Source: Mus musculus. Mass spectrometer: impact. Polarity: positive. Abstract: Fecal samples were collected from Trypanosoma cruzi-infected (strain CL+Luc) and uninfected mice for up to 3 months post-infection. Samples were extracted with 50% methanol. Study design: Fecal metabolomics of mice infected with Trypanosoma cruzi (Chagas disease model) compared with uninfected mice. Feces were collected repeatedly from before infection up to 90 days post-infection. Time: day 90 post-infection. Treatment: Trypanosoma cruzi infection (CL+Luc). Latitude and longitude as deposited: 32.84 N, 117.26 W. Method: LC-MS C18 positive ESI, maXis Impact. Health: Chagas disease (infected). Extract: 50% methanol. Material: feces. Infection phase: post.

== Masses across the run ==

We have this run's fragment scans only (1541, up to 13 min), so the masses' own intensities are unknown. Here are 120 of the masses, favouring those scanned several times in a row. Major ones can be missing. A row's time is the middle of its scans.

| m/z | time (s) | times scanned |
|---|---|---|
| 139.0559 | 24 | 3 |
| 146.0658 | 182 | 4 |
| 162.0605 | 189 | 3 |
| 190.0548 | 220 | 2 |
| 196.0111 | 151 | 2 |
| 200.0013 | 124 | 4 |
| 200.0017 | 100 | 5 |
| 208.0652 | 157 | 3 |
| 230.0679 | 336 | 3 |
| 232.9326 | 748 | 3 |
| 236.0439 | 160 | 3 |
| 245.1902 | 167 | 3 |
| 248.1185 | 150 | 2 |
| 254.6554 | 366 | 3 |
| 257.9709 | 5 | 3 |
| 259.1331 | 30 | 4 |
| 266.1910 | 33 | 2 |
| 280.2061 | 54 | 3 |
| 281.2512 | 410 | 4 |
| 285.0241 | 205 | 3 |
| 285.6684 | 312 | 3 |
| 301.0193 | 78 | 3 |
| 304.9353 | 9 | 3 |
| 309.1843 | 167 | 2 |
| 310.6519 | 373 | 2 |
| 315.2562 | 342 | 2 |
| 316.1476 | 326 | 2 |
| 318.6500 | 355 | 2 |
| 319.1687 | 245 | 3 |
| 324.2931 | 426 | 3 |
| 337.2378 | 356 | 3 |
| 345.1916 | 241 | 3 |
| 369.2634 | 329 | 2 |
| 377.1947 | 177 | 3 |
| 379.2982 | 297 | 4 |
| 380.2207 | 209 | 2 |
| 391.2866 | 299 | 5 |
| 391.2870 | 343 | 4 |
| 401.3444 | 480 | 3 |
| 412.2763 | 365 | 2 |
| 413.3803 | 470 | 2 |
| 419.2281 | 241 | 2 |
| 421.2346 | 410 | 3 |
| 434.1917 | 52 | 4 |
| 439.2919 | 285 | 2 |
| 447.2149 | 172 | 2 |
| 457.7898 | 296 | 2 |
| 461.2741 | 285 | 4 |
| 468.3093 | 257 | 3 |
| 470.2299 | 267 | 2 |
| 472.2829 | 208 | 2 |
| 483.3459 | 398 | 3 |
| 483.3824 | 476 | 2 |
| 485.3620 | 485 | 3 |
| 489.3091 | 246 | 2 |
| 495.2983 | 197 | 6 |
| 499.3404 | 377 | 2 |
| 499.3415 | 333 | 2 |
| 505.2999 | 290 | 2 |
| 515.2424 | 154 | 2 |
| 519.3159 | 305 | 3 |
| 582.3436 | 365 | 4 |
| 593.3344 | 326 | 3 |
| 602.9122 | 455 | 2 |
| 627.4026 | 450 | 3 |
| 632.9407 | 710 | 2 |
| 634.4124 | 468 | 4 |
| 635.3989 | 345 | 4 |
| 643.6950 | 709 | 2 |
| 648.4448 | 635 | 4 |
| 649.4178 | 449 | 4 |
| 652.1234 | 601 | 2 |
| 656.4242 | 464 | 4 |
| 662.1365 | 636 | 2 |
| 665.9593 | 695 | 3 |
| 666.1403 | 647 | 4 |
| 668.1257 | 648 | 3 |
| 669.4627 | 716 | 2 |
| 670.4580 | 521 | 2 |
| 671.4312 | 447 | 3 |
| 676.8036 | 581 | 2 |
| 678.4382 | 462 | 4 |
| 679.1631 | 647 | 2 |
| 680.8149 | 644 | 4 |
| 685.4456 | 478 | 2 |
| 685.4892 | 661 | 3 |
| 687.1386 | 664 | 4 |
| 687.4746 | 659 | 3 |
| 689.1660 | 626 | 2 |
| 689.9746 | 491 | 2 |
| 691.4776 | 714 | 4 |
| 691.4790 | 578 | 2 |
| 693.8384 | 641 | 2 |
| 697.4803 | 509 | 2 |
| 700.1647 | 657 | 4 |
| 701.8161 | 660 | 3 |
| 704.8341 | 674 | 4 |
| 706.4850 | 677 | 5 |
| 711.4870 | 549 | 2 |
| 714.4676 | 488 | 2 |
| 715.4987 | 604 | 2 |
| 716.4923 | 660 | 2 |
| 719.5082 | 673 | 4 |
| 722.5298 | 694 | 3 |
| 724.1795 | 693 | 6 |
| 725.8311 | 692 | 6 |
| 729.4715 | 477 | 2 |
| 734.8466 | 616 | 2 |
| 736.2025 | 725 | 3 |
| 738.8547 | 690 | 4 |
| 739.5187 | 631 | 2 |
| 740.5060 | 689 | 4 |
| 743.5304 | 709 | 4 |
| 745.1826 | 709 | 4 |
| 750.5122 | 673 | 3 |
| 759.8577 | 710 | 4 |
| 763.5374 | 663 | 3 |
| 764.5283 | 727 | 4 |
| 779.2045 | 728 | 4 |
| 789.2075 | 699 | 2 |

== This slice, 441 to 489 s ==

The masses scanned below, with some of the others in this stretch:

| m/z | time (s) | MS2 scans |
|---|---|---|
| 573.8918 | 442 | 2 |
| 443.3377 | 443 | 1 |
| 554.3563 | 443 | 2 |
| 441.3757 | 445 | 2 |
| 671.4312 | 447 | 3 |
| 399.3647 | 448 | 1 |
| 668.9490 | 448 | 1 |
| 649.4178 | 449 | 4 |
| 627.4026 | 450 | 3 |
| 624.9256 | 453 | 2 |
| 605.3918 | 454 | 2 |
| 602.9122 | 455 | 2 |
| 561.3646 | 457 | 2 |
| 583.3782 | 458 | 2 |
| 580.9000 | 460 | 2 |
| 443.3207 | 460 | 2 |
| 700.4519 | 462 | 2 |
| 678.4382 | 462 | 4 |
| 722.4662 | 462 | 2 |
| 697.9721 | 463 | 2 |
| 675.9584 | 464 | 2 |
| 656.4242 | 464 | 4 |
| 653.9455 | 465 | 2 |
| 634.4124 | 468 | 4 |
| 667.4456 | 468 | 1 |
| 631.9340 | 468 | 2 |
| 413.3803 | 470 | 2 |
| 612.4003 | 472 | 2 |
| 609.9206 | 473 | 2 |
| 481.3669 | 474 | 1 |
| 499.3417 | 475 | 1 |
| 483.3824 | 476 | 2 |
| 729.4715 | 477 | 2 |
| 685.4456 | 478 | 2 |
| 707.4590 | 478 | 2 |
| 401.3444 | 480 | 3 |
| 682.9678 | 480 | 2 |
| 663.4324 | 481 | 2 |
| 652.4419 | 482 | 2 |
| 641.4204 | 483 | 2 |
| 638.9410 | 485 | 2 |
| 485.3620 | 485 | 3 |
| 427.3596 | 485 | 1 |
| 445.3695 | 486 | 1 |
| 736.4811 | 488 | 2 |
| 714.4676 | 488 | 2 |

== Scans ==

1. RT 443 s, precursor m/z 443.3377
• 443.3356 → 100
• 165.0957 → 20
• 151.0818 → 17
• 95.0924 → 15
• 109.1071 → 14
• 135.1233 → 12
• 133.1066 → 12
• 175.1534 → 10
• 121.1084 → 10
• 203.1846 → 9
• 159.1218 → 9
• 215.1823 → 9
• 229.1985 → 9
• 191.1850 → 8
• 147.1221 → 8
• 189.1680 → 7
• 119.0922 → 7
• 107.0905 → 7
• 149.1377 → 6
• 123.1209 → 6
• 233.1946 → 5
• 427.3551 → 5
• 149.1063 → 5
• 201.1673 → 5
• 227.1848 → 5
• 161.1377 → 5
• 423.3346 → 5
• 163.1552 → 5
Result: Precursor loses HF to 423.3346. Fragments with one fitting formula: 163.1552 C6H19N4O+.

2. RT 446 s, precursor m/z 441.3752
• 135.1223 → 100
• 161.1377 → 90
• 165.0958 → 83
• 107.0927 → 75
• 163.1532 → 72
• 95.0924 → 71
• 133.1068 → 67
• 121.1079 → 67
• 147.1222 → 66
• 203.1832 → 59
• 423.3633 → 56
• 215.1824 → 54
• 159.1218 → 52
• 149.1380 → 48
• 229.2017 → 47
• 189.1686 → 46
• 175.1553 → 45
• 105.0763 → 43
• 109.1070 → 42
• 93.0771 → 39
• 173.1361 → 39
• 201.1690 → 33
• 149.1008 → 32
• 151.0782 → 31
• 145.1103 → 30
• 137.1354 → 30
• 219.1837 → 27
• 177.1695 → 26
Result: Best ion formula, uncertain: C30H49O2+. Some main peaks are unassigned, so the spectrum may be mixed.

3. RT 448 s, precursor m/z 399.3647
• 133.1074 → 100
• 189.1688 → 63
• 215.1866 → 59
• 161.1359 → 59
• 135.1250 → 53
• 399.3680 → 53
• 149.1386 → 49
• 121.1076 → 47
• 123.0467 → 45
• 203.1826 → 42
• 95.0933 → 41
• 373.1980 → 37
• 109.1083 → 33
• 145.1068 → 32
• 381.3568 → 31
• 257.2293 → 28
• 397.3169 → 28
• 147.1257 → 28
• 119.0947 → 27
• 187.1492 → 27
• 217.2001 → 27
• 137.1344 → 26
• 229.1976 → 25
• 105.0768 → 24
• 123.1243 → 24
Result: Composition C28H47O+; not identified further.

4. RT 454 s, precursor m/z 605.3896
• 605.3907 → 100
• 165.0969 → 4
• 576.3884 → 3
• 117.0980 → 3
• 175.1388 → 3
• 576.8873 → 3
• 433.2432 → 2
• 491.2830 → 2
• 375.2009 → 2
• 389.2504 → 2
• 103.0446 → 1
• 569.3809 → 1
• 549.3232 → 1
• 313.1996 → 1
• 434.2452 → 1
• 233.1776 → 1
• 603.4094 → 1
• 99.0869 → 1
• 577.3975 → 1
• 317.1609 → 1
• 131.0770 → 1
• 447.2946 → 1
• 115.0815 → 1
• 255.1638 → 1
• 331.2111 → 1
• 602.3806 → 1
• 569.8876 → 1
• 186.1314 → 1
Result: Precursor loses CO to 577.3975.

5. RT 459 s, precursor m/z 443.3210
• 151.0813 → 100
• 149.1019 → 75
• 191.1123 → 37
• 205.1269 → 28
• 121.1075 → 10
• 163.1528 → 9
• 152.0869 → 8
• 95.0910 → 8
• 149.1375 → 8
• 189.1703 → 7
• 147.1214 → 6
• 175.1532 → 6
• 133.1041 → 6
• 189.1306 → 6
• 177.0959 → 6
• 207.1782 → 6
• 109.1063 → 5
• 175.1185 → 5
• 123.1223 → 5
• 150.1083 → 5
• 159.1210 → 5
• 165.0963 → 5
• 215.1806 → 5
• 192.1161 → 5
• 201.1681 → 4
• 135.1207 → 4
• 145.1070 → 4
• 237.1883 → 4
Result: Best ion formula, uncertain: C28H43O4+. This scan alone may not settle the call. Some main peaks are unassigned, so the spectrum may be mixed.

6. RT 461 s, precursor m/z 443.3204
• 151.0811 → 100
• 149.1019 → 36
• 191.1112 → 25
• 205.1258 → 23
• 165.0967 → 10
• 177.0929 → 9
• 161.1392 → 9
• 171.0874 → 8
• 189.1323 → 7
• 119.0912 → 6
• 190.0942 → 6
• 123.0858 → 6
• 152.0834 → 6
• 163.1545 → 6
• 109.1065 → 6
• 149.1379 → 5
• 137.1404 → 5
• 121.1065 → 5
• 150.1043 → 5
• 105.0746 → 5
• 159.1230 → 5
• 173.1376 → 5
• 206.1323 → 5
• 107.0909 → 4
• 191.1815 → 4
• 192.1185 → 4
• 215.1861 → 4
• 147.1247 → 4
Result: Best ion formula, uncertain: C28H43O4+. This scan alone may not settle the call. Some main peaks are unassigned, so the spectrum may be mixed.

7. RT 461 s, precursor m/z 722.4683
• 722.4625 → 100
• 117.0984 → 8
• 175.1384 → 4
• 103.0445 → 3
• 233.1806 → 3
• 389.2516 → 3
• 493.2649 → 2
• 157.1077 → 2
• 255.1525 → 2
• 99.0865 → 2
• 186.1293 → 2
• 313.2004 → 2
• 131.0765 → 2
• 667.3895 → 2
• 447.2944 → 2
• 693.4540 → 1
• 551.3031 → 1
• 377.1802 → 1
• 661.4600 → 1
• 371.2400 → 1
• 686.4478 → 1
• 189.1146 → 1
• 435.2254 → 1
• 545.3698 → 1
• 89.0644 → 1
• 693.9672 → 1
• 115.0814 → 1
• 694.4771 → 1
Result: Precursor loses CO to 694.4771, 2 H2O to 686.4478.

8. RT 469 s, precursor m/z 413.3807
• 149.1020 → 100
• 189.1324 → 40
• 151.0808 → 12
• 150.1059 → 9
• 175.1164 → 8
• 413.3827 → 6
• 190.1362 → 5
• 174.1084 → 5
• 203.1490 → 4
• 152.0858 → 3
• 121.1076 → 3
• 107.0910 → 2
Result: Best ion formula, uncertain: C29H49O+. This scan alone may not settle the call. Some main peaks are unassigned, so the spectrum may be mixed.

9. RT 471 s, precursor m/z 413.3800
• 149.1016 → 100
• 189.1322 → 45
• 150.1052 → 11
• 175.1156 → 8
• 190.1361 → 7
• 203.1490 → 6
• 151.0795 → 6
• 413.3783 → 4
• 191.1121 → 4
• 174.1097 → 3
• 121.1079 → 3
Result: Best ion formula, uncertain: C29H49O+. This scan alone may not settle the call. Some main peaks are unassigned, so the spectrum may be mixed.

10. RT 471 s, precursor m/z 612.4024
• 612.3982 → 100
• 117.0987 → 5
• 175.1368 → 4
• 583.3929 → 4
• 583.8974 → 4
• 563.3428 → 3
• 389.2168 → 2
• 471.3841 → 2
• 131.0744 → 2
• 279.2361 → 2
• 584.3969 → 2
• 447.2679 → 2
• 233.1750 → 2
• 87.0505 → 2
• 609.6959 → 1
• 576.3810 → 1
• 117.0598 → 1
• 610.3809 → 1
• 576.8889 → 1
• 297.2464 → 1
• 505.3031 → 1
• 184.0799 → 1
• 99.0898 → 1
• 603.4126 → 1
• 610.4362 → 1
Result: Precursor loses 2 H2O to 576.3810, C2H8NO4P to 471.3841.

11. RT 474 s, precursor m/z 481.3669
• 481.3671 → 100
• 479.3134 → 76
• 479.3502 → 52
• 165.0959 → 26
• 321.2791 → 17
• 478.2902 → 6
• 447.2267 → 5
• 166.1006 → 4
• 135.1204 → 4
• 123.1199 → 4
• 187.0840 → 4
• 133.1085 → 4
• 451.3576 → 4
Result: Best ion formula, uncertain: C30H50NaO3+. Another ion of the same compound would help confirm this.

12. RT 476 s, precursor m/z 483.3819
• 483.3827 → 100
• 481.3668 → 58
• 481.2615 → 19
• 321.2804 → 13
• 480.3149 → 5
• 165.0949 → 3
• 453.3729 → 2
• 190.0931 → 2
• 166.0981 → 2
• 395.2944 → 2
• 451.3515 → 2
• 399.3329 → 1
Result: Best ion formula, uncertain: C30H52NaO3+. This scan alone may not settle the call.

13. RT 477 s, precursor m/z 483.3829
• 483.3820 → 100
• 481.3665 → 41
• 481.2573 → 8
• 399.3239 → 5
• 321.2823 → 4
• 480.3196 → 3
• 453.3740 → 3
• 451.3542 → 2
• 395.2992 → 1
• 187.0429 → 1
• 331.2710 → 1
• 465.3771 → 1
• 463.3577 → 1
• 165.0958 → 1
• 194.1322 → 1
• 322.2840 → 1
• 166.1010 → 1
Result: Best ion formula, uncertain: C30H52NaO3+. This scan alone may not settle the call.

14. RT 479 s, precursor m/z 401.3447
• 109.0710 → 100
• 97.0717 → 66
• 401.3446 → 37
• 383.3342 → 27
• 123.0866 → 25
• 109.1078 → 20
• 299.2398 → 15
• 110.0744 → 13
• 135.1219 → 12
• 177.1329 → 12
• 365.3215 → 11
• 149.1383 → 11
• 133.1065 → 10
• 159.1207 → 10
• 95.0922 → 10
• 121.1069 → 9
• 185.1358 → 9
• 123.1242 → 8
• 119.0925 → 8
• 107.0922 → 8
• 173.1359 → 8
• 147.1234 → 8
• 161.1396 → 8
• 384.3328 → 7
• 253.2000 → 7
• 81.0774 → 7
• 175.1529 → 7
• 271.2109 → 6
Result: Likely formula C27H44O2 ([M+H]+, ion C27H45O2+). Some main peaks are unassigned, so the spectrum may be mixed.

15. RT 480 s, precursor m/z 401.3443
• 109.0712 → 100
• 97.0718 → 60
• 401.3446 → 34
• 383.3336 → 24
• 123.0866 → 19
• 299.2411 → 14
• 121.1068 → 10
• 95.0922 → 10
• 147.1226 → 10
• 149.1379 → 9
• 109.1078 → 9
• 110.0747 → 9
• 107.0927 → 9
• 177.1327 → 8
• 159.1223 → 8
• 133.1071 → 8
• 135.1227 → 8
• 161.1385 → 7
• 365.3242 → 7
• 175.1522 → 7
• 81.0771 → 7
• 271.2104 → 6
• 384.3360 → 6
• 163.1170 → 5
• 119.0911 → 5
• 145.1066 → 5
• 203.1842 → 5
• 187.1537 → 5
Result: Likely formula C27H44O2 ([M+H]+, ion C27H45O2+). Some main peaks are unassigned, so the spectrum may be mixed.

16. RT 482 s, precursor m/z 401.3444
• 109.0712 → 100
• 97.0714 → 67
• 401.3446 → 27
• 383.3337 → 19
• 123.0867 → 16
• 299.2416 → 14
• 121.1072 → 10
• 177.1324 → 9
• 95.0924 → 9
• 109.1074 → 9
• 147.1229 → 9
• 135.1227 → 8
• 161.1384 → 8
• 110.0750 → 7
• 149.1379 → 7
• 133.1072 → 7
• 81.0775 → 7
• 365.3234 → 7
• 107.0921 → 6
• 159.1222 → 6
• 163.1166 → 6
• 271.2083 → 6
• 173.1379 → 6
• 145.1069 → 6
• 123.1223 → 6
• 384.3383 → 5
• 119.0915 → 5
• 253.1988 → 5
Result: Likely formula C27H44O2 ([M+H]+, ion C27H45O2+). Some main peaks are unassigned, so the spectrum may be mixed.

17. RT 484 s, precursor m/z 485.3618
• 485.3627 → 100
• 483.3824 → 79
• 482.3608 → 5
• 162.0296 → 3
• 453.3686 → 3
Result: Composition C29H50NaO4+; not identified further. Another ion of the same compound would help confirm this.

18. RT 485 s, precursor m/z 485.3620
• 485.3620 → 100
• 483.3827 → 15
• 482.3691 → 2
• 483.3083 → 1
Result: Composition C29H50NaO4+; not identified further. Another ion of the same compound would help confirm this.

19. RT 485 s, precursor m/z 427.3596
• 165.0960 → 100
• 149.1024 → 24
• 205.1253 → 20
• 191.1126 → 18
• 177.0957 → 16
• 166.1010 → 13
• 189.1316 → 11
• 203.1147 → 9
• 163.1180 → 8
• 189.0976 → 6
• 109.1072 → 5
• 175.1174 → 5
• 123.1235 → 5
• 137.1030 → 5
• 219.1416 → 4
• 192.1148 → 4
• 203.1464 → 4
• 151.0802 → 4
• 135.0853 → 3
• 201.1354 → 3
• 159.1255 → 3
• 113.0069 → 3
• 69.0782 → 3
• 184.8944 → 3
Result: Best ion formula, uncertain: C29H47O2+. This scan alone may not settle the call. Some main peaks are unassigned, so the spectrum may be mixed.

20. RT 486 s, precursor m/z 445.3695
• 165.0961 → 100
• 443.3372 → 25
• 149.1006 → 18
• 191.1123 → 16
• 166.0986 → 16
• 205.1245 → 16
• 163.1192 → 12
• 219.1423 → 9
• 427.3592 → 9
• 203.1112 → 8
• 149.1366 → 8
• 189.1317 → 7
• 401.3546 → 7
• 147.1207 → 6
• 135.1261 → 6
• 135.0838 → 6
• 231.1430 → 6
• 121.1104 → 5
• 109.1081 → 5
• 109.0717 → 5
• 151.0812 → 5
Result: Best ion formula, uncertain: C29H49O3+. This scan alone may not settle the call. Some main peaks are unassigned, so the spectrum may be mixed.

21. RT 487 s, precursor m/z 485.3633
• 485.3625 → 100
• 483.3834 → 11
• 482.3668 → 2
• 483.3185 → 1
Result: Composition C29H50NaO4+; not identified further. Another ion of the same compound would help confirm this.

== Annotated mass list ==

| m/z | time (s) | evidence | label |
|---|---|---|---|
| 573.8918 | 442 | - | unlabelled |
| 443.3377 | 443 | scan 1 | unlabelled |
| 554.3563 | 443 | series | probably an ethoxylated polymer, one of a series 44.026 Da apart in neutral mass |
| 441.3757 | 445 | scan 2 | tentatively C30H49O2+ (the spectrum may be mixed) |
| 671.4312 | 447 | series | probably an ethoxylated polymer, one of a series 44.026 Da apart in neutral mass |
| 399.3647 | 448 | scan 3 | probably C28H47O+ |
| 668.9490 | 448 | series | probably an ethoxylated polymer, one of a series 44.026 Da apart in neutral mass |
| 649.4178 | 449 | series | probably an ethoxylated polymer, one of a series 44.026 Da apart in neutral mass |
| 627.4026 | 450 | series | probably an ethoxylated polymer, one of a series 44.026 Da apart in neutral mass |
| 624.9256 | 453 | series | probably an ethoxylated polymer, one of a series 44.026 Da apart in neutral mass |
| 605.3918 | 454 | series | probably an ethoxylated polymer, one of a series 44.026 Da apart in neutral mass |
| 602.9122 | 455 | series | probably an ethoxylated polymer, one of a series 44.026 Da apart in neutral mass |
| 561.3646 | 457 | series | probably an ethoxylated polymer, one of a series 44.026 Da apart in neutral mass |
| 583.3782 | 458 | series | probably an ethoxylated polymer, one of a series 44.026 Da apart in neutral mass |
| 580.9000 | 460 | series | probably an ethoxylated polymer, one of a series 44.026 Da apart in neutral mass |
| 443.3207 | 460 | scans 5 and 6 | tentatively C28H43O4+ (the spectrum may be mixed) |
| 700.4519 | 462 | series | probably an ethoxylated polymer, one of a series 44.026 Da apart in neutral mass |
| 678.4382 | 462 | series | probably an ethoxylated polymer, one of a series 44.026 Da apart in neutral mass |
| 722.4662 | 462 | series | probably an ethoxylated polymer, one of a series 44.026 Da apart in neutral mass |
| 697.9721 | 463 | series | probably an ethoxylated polymer, one of a series 44.026 Da apart in neutral mass |
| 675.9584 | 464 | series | probably an ethoxylated polymer, one of a series 44.026 Da apart in neutral mass |
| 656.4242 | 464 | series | probably an ethoxylated polymer, one of a series 44.026 Da apart in neutral mass |
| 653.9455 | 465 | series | probably an ethoxylated polymer, one of a series 44.026 Da apart in neutral mass |
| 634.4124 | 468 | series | probably an ethoxylated polymer, one of a series 44.026 Da apart in neutral mass |
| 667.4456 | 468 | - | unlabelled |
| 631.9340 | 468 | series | probably an ethoxylated polymer, one of a series 44.026 Da apart in neutral mass |
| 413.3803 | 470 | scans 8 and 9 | tentatively C29H49O+ (the spectrum may be mixed) |
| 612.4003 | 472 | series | probably an ethoxylated polymer, one of a series 44.026 Da apart in neutral mass |
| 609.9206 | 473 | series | probably an ethoxylated polymer, one of a series 44.026 Da apart in neutral mass |
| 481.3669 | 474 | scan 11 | tentatively C30H50NaO3+ |
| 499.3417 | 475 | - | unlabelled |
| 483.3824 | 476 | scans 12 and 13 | tentatively C30H52NaO3+ |
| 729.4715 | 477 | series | probably an ethoxylated polymer, one of a series 44.026 Da apart in neutral mass |
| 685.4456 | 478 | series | probably an ethoxylated polymer, one of a series 44.026 Da apart in neutral mass |
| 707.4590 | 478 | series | probably an ethoxylated polymer, one of a series 44.026 Da apart in neutral mass |
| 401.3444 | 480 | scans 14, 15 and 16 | probably C27H44O2 [M+H]+ (the spectrum may be mixed) |
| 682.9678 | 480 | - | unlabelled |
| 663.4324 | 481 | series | probably an ethoxylated polymer, one of a series 44.026 Da apart in neutral mass |
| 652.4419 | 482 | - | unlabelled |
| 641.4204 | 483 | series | probably an ethoxylated polymer, one of a series 44.026 Da apart in neutral mass |
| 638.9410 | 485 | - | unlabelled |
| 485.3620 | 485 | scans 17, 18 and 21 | probably C29H50NaO4+ |
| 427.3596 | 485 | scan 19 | tentatively C29H47O2+ (the spectrum may be mixed) |
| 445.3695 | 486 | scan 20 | tentatively C29H49O3+ (the spectrum may be mixed) |
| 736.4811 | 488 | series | probably an ethoxylated polymer, one of a series 44.026 Da apart in neutral mass |
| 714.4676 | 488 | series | probably an ethoxylated polymer, one of a series 44.026 Da apart in neutral mass |